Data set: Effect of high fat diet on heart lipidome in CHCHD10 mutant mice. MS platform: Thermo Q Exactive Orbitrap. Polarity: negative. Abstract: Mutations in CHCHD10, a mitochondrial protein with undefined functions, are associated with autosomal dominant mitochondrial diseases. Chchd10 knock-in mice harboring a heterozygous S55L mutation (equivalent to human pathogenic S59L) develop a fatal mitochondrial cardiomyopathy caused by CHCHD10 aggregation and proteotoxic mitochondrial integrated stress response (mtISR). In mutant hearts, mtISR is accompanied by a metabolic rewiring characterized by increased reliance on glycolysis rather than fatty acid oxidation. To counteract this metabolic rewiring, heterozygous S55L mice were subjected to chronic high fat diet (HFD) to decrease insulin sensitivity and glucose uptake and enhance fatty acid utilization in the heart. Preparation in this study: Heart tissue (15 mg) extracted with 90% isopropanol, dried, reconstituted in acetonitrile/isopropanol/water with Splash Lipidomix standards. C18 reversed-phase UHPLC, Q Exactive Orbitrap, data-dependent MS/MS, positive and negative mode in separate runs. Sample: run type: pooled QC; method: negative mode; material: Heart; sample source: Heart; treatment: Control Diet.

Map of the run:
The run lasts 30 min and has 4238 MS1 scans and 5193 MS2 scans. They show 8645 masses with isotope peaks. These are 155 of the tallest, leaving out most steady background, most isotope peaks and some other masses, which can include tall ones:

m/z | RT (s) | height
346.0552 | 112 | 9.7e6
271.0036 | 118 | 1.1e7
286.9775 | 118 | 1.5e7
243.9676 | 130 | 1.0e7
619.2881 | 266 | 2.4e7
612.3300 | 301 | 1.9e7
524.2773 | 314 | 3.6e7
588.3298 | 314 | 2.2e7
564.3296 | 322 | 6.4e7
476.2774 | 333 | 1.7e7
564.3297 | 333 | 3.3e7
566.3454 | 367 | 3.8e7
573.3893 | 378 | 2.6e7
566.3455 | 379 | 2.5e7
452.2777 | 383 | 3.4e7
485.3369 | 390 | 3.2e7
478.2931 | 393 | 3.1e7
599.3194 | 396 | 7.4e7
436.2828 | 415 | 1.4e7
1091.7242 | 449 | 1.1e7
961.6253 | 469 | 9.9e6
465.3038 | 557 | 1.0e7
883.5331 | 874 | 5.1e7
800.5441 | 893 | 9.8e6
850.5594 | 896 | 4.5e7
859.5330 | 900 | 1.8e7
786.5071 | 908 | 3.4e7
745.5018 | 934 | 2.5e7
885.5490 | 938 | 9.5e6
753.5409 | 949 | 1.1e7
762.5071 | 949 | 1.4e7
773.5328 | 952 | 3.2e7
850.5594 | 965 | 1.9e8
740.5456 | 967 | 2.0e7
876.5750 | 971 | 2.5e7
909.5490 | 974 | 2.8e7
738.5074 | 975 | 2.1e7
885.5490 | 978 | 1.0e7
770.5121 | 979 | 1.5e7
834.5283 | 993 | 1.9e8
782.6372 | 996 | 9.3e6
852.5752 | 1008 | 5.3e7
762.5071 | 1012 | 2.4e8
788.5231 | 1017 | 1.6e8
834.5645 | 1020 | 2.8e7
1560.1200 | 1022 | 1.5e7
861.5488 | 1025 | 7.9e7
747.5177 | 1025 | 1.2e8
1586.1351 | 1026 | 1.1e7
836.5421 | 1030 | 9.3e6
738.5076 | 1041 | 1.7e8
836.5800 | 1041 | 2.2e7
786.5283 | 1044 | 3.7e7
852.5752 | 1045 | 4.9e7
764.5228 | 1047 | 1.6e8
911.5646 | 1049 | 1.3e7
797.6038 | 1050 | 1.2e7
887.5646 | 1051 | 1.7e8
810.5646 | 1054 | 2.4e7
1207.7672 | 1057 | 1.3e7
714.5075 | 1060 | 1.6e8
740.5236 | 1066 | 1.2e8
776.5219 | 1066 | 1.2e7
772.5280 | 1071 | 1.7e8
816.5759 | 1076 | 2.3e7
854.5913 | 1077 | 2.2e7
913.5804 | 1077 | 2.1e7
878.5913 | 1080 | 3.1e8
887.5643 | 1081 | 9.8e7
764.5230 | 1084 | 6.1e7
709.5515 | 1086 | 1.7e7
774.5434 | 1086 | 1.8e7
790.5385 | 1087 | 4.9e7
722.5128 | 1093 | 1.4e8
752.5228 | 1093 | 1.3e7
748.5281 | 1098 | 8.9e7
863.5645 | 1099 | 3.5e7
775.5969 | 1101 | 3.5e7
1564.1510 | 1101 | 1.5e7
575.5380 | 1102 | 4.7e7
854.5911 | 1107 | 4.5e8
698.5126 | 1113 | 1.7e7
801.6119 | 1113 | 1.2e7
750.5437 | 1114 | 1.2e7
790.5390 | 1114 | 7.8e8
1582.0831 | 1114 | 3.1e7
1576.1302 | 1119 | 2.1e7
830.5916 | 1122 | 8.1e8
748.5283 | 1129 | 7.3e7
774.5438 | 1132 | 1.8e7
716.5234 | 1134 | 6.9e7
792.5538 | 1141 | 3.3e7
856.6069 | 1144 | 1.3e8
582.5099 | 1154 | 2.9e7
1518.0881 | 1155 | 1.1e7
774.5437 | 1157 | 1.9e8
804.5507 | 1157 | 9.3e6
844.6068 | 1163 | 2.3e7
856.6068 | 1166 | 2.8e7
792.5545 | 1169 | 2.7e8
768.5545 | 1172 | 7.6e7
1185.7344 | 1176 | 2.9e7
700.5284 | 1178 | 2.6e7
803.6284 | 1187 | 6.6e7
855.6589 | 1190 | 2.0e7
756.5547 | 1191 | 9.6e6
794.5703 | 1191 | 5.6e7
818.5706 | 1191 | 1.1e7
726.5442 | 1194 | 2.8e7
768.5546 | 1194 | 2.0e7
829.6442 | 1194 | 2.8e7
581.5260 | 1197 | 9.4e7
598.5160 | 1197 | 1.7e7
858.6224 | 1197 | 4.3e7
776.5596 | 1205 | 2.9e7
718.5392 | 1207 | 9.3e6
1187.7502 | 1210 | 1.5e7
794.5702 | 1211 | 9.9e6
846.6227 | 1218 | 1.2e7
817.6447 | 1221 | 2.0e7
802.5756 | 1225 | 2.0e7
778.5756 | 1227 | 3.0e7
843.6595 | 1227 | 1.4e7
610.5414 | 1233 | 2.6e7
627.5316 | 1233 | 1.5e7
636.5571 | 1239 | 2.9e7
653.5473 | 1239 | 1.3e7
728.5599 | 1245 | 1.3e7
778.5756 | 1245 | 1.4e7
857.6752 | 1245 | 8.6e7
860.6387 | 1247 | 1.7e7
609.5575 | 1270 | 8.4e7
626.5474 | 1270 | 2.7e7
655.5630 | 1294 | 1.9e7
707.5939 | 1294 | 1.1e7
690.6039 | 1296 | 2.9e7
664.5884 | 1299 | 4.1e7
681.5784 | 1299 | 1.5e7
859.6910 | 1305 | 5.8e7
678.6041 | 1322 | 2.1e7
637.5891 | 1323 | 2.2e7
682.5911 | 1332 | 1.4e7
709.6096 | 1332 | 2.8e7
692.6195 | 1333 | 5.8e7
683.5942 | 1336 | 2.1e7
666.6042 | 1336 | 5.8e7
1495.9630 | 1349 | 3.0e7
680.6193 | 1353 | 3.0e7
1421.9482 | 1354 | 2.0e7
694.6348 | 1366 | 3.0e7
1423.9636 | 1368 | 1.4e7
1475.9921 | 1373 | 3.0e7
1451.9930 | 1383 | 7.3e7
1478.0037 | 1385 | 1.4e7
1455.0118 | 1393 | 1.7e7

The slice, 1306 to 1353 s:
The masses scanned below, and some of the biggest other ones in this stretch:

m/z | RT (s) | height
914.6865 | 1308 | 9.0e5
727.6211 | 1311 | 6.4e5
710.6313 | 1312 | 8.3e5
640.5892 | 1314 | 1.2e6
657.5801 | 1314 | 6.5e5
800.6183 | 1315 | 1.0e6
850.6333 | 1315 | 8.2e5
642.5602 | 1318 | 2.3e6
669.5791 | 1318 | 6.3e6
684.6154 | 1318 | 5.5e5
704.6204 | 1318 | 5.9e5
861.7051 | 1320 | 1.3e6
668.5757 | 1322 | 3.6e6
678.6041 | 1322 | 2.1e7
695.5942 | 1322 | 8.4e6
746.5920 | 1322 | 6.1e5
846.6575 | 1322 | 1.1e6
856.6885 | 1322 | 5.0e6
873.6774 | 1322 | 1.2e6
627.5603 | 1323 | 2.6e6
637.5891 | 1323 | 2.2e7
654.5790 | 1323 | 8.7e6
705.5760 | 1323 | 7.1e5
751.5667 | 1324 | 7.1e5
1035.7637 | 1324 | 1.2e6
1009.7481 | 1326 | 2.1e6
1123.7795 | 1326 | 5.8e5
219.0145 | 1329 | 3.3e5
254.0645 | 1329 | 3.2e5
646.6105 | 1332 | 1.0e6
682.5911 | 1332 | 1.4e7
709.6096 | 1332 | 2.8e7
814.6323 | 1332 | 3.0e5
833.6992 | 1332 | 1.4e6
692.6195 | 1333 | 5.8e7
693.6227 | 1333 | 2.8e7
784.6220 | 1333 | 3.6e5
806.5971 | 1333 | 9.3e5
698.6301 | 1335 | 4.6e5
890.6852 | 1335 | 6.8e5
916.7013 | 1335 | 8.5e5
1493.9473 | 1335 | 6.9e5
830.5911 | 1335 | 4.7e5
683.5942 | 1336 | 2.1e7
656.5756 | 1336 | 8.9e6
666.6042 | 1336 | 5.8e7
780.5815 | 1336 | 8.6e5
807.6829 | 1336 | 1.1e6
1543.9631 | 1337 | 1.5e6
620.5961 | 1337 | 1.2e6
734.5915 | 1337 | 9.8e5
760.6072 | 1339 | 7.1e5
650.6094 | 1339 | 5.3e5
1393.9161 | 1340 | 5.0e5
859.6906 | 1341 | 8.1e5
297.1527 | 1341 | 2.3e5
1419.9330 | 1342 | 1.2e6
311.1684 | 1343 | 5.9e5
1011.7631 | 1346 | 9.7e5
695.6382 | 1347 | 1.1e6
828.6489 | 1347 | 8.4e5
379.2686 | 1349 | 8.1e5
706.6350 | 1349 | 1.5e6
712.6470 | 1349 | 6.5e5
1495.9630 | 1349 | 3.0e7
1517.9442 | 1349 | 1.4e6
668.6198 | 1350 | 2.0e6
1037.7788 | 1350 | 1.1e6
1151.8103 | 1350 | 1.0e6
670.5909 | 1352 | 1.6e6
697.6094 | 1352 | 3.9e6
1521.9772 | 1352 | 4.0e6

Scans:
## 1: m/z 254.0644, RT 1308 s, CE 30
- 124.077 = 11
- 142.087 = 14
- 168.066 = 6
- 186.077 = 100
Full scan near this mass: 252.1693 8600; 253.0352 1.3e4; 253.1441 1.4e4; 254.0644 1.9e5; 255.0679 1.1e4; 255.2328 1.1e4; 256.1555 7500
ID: No confident formula. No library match.

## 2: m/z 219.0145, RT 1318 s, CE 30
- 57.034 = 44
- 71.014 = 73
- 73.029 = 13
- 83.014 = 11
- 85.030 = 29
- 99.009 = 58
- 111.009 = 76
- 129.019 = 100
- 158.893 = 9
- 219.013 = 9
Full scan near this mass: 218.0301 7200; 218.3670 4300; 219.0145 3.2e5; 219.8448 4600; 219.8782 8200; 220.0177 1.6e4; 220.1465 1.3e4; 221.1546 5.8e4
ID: Ion formula C7H7O8-; adduct and structure open.
Peaks:
219.013 C7H7O8- precursor
129.019 C5H5O4-
111.009 C5H3O3-
99.009 C4H3O3-
85.030 C4H5O2-
83.014 C4H3O2-
73.029 C3H5O2-
71.014 C3H3O2-
57.034 C3H5O-

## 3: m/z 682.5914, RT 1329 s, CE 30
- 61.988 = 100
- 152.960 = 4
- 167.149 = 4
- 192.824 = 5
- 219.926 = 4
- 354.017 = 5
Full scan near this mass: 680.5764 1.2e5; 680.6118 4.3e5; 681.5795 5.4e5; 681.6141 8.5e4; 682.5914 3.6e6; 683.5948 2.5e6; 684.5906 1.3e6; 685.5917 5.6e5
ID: Tentative formulas, best first: C42H81ClNO3- 0.12. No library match.

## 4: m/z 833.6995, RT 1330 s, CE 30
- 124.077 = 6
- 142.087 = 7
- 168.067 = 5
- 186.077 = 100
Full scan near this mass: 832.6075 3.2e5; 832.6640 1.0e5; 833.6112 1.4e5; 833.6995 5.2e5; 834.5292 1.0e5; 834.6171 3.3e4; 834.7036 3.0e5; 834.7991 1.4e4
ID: No confident formula. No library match.

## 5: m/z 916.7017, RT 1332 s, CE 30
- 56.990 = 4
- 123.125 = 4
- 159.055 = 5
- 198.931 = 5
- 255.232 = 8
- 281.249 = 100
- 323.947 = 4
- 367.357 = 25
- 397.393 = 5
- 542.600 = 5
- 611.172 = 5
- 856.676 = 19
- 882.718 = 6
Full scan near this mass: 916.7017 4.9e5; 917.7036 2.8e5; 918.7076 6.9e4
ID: The fragments point to phosphatidylcholine: PC 18:1_24:0, C50H98NO8P, [M+HCOO]-.
Peaks:
367.357 C24H47O2-
281.249 C18H33O2-
255.232 C16H31O2-

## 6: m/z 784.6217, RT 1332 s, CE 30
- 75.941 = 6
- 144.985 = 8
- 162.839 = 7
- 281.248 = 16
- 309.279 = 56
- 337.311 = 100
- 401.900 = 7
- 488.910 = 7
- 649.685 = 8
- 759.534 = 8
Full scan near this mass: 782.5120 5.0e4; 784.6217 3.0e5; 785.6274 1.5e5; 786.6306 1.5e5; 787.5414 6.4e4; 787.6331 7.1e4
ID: Likely formula C45H88NO7P ([M-H]-, ion C45H87NO7P-).
Peaks:
337.311 C22H41O2-
309.279 C20H37O2-
281.248 C18H33O2-

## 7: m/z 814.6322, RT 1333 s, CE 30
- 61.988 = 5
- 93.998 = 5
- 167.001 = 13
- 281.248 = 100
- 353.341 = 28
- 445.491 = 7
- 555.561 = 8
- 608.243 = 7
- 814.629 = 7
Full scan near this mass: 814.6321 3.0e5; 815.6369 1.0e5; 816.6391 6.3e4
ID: Likely formula C46H90NO8P ([M-H]-, ion C46H89NO8P-).
Peaks:
814.629 C46H89NO8P- precursor
353.341 C23H45O2-
281.248 C18H33O2-

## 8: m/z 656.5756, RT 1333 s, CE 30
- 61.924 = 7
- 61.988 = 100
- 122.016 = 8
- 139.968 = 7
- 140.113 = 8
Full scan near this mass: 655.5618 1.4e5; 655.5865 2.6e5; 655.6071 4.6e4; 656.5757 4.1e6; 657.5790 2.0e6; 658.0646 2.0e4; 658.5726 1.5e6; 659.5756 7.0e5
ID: Ion formula C40H79ClNO3-; adduct and structure open. Class: Sphingolipids. This ion alone may not settle the call.

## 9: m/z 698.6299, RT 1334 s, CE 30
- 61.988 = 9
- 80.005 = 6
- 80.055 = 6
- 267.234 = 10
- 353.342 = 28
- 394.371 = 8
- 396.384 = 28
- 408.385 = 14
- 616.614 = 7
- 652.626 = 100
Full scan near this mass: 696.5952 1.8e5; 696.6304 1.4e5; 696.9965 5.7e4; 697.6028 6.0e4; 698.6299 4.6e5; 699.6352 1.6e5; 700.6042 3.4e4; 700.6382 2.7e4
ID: Ion formula C42H84NO6-; adduct and structure open. Class: Sphingolipids.
Peaks:
652.626 C41H82NO4-
408.385 C26H50NO2-
396.384 C25H50NO2-
353.342 C23H45O2-
267.234 C17H31O2-

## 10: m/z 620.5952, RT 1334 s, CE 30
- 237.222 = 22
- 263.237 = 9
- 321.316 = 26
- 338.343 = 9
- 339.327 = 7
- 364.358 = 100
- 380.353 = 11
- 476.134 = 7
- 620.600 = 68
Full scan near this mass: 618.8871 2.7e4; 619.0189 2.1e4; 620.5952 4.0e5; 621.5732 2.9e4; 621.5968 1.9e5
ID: A weak lead: Cer 40:1;O2, C40H79NO3, [M-H]-.
Peaks:
620.600 C40H78NO3- precursor
380.353 C24H46NO2-
364.358 C24H46NO-
339.327 C22H43O2-
338.343 C22H44NO-
321.316 C22H41O-
263.237 C18H31O-
237.222 C16H29O-

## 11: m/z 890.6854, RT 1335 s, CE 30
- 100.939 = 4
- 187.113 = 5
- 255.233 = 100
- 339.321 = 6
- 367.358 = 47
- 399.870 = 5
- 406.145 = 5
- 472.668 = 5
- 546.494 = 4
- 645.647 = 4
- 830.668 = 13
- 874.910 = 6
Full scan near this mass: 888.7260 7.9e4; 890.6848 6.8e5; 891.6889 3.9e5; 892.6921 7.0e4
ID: Level 3: PC 16:0_24:0 | C48H96NO8P | [M+HCOO]-.
Peaks:
367.358 C24H47O2-
255.233 C16H31O2-
187.113 C13H15O-

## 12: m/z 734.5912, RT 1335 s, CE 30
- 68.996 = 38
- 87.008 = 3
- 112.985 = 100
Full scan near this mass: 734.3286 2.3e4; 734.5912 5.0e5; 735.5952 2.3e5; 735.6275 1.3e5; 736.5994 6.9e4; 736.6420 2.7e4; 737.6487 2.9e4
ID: Elutes with scan 10, and the two masses fit one molecule, C40H79NO3, as [M-H]- there and [M+CF3COO]- here. A weak lead: Cer 40:1;O2, C40H79NO3, [M+CF3COO]-. This ion alone may not settle the call.
Peaks:
112.985 C2F3O2-
68.996 CF3-

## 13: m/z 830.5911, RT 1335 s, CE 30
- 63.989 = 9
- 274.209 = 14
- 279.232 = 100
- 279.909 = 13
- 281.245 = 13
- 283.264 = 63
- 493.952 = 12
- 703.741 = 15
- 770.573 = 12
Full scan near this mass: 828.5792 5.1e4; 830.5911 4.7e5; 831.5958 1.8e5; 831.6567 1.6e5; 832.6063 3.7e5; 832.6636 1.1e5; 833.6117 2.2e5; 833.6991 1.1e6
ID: phosphatidylcholine; PC 18:0_18:2; C44H84NO8P; [M+HCOO]-.
Peaks:
283.264 C18H35O2-
279.232 C18H31O2-

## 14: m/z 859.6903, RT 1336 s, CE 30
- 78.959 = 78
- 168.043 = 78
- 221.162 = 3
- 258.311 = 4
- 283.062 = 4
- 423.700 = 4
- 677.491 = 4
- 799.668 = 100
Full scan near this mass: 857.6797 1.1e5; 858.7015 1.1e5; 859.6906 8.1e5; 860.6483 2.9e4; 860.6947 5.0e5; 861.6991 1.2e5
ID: Level 3: SM 42:1;O2 | C47H95N2O6P | [M+HCOO]-.
Peaks:
799.668 C46H92N2O6P-
168.043 C4H11NO4P-
78.959 O3P-

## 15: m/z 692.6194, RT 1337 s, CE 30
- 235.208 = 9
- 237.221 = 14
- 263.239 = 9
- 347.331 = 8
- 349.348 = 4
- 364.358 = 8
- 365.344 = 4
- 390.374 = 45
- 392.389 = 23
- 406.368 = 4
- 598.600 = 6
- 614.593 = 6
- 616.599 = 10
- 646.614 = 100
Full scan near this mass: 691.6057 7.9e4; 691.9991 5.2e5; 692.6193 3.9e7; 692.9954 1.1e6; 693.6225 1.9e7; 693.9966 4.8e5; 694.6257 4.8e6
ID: Ion formula C43H82NO5-; adduct and structure open.
Peaks:
646.614 C42H80NO3-
406.368 C26H48NO2-
392.389 C26H50NO-
390.374 C26H48NO-
364.358 C24H46NO-
347.331 C24H43O-
263.239 C18H31O-
237.221 C16H29O-

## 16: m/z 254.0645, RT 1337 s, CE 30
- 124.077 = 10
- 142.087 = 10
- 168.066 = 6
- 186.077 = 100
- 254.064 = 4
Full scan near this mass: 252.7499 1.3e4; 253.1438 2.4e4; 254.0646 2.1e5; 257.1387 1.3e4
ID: No confident formula. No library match.

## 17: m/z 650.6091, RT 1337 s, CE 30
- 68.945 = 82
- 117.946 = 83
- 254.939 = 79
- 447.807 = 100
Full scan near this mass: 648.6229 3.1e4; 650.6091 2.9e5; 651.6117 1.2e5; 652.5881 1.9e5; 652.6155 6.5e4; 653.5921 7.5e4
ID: Best ion formula, uncertain: C41H80NO4-. Some main peaks are unassigned, so the spectrum may be mixed.

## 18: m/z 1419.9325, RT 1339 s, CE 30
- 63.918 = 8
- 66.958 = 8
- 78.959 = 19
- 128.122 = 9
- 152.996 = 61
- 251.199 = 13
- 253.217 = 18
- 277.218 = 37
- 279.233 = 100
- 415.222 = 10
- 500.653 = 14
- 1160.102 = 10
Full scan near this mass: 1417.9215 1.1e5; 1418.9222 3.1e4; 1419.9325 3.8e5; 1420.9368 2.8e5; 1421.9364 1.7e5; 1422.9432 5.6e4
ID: Likely formula C79H138O17P2 ([M-H]-, ion C79H137O17P2-). Class: Glycerophospholipids.
Peaks:
279.233 C18H31O2-
277.218 C18H29O2-
253.217 C16H29O2-
152.996 C3H6O5P-
78.959 O3P-

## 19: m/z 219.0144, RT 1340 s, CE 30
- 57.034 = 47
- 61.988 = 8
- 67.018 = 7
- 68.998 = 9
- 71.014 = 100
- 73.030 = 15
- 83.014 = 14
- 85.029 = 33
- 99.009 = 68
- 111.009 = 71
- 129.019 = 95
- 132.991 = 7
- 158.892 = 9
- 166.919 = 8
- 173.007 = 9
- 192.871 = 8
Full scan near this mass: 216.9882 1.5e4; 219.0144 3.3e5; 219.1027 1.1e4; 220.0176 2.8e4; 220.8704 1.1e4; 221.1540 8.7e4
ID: Ion formula C7H7O8-; adduct and structure open.
Peaks:
129.019 C5H5O4-
111.009 C5H3O3-
99.009 C4H3O3-
85.029 C4H5O2-
83.014 C4H3O2-
73.030 C3H5O2-
71.014 C3H3O2-
68.998 C3HO2-
67.018 C4H3O-
57.034 C3H5O-

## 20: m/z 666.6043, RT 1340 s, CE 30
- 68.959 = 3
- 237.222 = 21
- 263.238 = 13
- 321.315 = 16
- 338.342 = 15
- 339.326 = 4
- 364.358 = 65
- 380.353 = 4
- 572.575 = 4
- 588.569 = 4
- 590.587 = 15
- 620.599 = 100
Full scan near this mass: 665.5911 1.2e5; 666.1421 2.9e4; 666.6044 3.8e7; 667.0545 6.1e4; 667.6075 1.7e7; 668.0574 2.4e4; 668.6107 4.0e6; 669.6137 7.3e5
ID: Appears at about the same time as scan 10, and together they fit one molecule, C40H79NO3, as [M-H]- there and [M+HCOO]- here. So this ion is probably C41H80NO5-.
Peaks:
620.599 C40H78NO3-
590.587 C39H76NO2-
364.358 C24H46NO-
339.326 C22H43O2-
338.342 C22H44NO-
321.315 C22H41O-
263.238 C18H31O-
237.222 C16H29O-

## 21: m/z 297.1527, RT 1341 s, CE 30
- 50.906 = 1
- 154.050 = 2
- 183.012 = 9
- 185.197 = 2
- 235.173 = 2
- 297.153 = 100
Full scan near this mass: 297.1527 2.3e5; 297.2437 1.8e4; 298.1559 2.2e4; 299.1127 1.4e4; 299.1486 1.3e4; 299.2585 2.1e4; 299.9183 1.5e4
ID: Best ion formula, uncertain: C16H25O3S-.
Candidates for C16H26O3S [M-H]-, with the chance of each:
4-decan-3-ylbenzenesulfonic acid, CCCCCCCC(CC)c1ccc(S(=O)(=O)O)cc1 (0.19)
none of these (0.81)
Peaks:
297.153 C16H25O3S- precursor
183.012 C8H7O3S-

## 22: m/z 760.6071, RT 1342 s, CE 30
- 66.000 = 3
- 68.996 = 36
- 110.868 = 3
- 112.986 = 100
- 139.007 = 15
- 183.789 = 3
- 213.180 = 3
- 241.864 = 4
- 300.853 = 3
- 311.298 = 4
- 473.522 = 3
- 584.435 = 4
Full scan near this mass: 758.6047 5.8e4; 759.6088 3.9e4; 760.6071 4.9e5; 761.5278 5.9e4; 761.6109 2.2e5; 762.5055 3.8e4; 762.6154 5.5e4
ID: Best ion formula, uncertain: C44H81F3NO5-. This ion alone may not settle the call.
Peaks:
112.986 C2F3O2-
68.996 CF3-

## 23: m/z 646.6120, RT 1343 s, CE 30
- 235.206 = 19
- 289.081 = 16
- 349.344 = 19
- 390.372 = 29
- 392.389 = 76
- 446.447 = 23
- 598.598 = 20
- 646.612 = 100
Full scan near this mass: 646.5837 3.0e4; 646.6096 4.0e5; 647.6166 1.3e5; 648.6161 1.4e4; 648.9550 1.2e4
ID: Probably Cer 42:2;O2, C42H81NO3, as [M-H]-.
Peaks:
646.612 C42H80NO3- precursor
392.389 C26H50NO-
235.206 C16H27O-

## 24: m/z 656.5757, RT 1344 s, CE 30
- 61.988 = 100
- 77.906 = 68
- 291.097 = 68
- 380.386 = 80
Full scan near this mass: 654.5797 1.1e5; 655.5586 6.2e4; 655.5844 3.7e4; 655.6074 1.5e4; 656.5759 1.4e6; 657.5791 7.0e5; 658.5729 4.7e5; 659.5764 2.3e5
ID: Best ion formula, uncertain: C40H79ClNO3-. This ion alone may not settle the call.

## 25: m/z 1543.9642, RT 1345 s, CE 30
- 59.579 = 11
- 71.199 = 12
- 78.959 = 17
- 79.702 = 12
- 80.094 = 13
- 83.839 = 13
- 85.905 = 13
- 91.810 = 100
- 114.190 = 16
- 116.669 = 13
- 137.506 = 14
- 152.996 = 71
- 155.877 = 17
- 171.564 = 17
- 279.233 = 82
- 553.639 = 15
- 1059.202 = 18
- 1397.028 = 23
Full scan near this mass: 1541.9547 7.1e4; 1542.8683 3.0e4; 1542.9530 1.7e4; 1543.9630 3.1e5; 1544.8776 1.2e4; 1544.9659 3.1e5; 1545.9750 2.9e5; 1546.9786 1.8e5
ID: Best ion formula, uncertain: C89H141O17P2-. This scan alone may not settle the call. Some main peaks are unassigned, so the spectrum may be mixed.

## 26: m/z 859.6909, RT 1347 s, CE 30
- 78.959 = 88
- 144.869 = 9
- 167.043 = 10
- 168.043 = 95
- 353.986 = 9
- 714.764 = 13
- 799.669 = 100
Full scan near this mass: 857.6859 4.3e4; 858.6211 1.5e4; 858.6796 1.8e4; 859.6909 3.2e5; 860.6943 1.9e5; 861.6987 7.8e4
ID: Fragments are those of a sphingomyelin. Mass fits SM 42:1;O2, C47H95N2O6P, as [M+HCOO]-. Only the total of carbons and double bonds is known.
Peaks:
799.669 C46H92N2O6P-
168.043 C4H11NO4P-
78.959 O3P-

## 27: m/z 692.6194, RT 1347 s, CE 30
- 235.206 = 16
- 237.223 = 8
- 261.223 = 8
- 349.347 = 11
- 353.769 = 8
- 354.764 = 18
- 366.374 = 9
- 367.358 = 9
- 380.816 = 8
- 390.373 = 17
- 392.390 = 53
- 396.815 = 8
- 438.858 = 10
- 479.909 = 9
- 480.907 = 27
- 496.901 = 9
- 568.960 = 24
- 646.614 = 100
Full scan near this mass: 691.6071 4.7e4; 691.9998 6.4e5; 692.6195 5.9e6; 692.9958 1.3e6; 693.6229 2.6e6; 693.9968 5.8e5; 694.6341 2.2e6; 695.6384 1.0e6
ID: Ion formula C43H82NO5-; adduct and structure open.
Peaks:
646.614 C42H80NO3-
392.390 C26H50NO-
390.373 C26H48NO-
367.358 C24H47O2-
366.374 C24H48NO-
349.347 C24H45O-
261.223 C18H29O-
237.223 C16H29O-
235.206 C16H27O-

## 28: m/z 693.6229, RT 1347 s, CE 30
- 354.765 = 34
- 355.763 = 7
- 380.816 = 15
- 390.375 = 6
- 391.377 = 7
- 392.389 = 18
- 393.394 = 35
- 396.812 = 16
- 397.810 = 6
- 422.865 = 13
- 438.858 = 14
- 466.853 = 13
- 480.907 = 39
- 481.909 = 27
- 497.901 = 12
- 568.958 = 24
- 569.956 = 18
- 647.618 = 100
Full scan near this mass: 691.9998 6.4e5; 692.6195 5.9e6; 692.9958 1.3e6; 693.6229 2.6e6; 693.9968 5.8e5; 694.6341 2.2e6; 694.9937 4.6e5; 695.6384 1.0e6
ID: Ion formula C43H82NO5-; adduct and structure open. What was isolated is the M+1 isotope of that ion.

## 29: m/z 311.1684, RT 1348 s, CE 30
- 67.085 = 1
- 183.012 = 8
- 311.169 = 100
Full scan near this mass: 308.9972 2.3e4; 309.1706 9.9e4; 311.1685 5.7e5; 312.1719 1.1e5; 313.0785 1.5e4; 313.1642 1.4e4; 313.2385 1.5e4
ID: Tentatively C11-LAS, CCCCCCC(CCCC)c1ccc(S(=O)(=O)O)cc1 or a related isomer (C17H28O3S, [M-H]-). This scan alone may not settle the call.
Candidates for C17H28O3S [M-H]-, with the chance of each:
C11-LAS, CCCCCCC(CCCC)c1ccc(S(=O)(=O)O)cc1 (0.30)
4-undecan-3-ylbenzenesulfonic acid, CCCCCCCCC(CC)c1ccc(S(=O)(=O)O)cc1 (0.15)
4-undecylbenzenesulfonic acid, CCCCCCCCCCCc1ccc(S(=O)(=O)O)cc1 (0.04)
none of these (0.51)
Peaks:
311.169 C17H27O3S- precursor
183.012 C8H7O3S-

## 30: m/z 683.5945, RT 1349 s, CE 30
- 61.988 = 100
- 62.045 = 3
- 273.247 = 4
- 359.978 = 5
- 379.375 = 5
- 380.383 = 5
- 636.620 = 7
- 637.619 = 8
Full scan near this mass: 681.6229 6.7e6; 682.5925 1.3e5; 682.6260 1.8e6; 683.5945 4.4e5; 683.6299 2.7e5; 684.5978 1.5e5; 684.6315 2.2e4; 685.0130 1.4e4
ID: This mass peaks at the same time as that of scan 10, and together they fit one molecule, C40H79NO3, as [M-H]- there and [M+NO3]- here. The ion is then C40H79N2O6-.

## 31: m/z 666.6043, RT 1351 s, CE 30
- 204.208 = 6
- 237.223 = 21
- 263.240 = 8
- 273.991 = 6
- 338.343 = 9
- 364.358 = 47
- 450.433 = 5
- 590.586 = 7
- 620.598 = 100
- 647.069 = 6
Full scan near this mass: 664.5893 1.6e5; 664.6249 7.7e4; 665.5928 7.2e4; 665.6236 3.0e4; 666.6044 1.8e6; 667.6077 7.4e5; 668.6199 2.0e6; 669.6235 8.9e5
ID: This mass peaks at the same time as that of scan 10, and the two masses fit one molecule, C40H79NO3, as [M-H]- there and [M+HCOO]- here. That would make the ion C41H80NO5-.
Peaks:
620.598 C40H78NO3-
590.586 C39H76NO2-
450.433 C29H56NO2-
364.358 C24H46NO-
338.343 C22H44NO-
237.223 C16H29O-

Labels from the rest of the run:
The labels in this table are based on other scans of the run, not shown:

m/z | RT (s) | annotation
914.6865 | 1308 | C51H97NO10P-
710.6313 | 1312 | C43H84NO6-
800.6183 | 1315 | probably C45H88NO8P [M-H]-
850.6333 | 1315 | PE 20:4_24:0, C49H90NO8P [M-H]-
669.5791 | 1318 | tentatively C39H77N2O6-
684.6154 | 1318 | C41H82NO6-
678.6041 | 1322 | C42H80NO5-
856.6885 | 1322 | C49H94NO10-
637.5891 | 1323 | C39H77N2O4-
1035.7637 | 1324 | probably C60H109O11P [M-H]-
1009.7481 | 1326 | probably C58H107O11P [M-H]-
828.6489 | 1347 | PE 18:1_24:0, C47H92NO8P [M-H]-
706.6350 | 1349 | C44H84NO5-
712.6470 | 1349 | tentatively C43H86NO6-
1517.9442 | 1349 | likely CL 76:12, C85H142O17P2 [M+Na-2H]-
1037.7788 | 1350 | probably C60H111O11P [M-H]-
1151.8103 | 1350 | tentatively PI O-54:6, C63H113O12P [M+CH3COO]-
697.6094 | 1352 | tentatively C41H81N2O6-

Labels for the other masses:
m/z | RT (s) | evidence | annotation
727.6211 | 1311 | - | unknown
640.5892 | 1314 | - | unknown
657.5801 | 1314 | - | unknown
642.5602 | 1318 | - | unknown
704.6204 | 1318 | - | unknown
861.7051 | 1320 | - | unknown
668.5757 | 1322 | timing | probably [M+Cl]- of the molecule that gives 678.6041 (C41H79NO3)
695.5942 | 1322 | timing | probably [M+NO3]- of the molecule that gives 678.6041 (C41H79NO3)
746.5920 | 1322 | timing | probably [M+HCOO+HCOONa]- of the molecule that gives 678.6041 (C41H79NO3)
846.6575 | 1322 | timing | probably [M+Cl]- of the molecule that gives 856.6885 (C48H93NO8)
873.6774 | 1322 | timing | probably [M+NO3]- of the molecule that gives 856.6885 (C48H93NO8)
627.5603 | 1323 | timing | probably [M+Cl]- of the molecule that gives 637.5891 (C38H76N2O2)
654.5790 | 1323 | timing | probably [M+NO3]- of the molecule that gives 637.5891 (C38H76N2O2)
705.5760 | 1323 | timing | probably [M+HCOO+HCOONa]- of the molecule that gives 637.5891 (C38H76N2O2)
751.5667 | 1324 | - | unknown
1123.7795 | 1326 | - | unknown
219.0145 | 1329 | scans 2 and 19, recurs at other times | C7H7O8- (perhaps background, or a peak's tail)
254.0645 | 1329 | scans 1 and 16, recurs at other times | unknown (perhaps background, or a peak's tail)
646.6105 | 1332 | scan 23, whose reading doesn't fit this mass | unknown
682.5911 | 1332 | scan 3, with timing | probably [M+Cl]- of the molecule that gives 692.6195 (C42H81NO3)
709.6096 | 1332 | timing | probably [M+NO3]- of the molecule that gives 692.6195 (C42H81NO3)
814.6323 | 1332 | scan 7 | probably C46H90NO8P [M-H]-
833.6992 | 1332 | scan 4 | unknown
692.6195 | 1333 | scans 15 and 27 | C43H82NO5-, which with 682.5911 and 709.6096 fits [M+HCOO]- of C42H81NO3
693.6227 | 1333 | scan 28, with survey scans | probably an isotope peak of 692.6195
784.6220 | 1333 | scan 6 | probably C45H88NO7P [M-H]-
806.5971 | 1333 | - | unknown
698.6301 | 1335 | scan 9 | C42H84NO6-
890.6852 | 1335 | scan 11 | PC 16:0_24:0, C48H96NO8P [M+HCOO]-
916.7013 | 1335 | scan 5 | PC 18:1_24:0, C50H98NO8P [M+HCOO]-
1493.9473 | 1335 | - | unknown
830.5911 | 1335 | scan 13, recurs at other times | PC 18:0_18:2, C44H84NO8P [M+HCOO]- (perhaps background, or a peak's tail)
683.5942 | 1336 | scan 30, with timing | probably [M+NO3]- of the molecule that gives 620.5961 (tentatively Cer 40:1;O2)
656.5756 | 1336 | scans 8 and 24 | probably C40H79ClNO3-
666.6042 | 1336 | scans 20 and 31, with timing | probably [M+HCOO]- of the molecule that gives 620.5961 (tentatively Cer 40:1;O2)
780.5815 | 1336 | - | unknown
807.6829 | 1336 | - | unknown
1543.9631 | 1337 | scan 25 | tentatively C89H141O17P2- (the spectrum may be mixed)
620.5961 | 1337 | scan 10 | tentatively Cer 40:1;O2, C40H79NO3 [M-H]-
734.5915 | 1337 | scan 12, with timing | probably [M+CF3COO]- of the molecule that gives 620.5961 (tentatively Cer 40:1;O2)
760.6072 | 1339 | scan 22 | tentatively C44H81F3NO5-
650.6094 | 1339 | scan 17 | tentatively C41H80NO4- (the spectrum may be mixed)
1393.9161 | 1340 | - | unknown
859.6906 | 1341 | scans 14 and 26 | SM 42:1;O2, C47H95N2O6P [M+HCOO]-
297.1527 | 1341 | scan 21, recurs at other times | tentatively C16H25O3S- (perhaps background, or a peak's tail)
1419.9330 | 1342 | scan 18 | probably C79H138O17P2 [M-H]-
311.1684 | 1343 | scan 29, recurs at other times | tentatively C11-LAS or an isomer, C17H28O3S [M-H]-, usually a lab contaminant (perhaps background, or a peak's tail)
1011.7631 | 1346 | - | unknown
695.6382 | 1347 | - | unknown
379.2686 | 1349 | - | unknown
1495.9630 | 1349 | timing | probably [M-H]- of the molecule that gives 1517.9442 (likely CL 76:12)
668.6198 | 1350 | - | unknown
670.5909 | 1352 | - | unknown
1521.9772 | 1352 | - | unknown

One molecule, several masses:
- At 1322 s, 4 masses probably come from one molecule, C41H79NO3: 678.6041 [M+HCOO]-, 668.5757 [M+Cl]-, 695.5942 [M+NO3]- and 746.5920 [M+HCOO+HCOONa]-.
- At 1322 s, 3 masses probably come from one molecule, C48H93NO8: 856.6885 [M+HCOO]-, 846.6575 [M+Cl]- and 873.6774 [M+NO3]-.
- At 1323 s, 4 masses probably come from one molecule, C38H76N2O2: 637.5891 [M+HCOO]-, 627.5603 [M+Cl]-, 654.5790 [M+NO3]- and 705.5760 [M+HCOO+HCOONa]-.
- At 1333 s, 3 masses probably come from one molecule, C42H81NO3: 692.6195 [M+HCOO]-, 682.5911 [M+Cl]- and 709.6096 [M+NO3]-.
- At 1337 s, 4 masses probably come from one molecule, tentatively Cer 40:1;O2 (C40H79NO3): 620.5961 [M-H]-, 666.6042 [M+HCOO]-, 683.5942 [M+NO3]- and 734.5915 [M+CF3COO]-.
- At 1349 s, 2 masses probably come from one molecule, likely CL 76:12 (C85H142O17P2): 1517.9442 [M+Na-2H]- and 1495.9630 [M-H]-.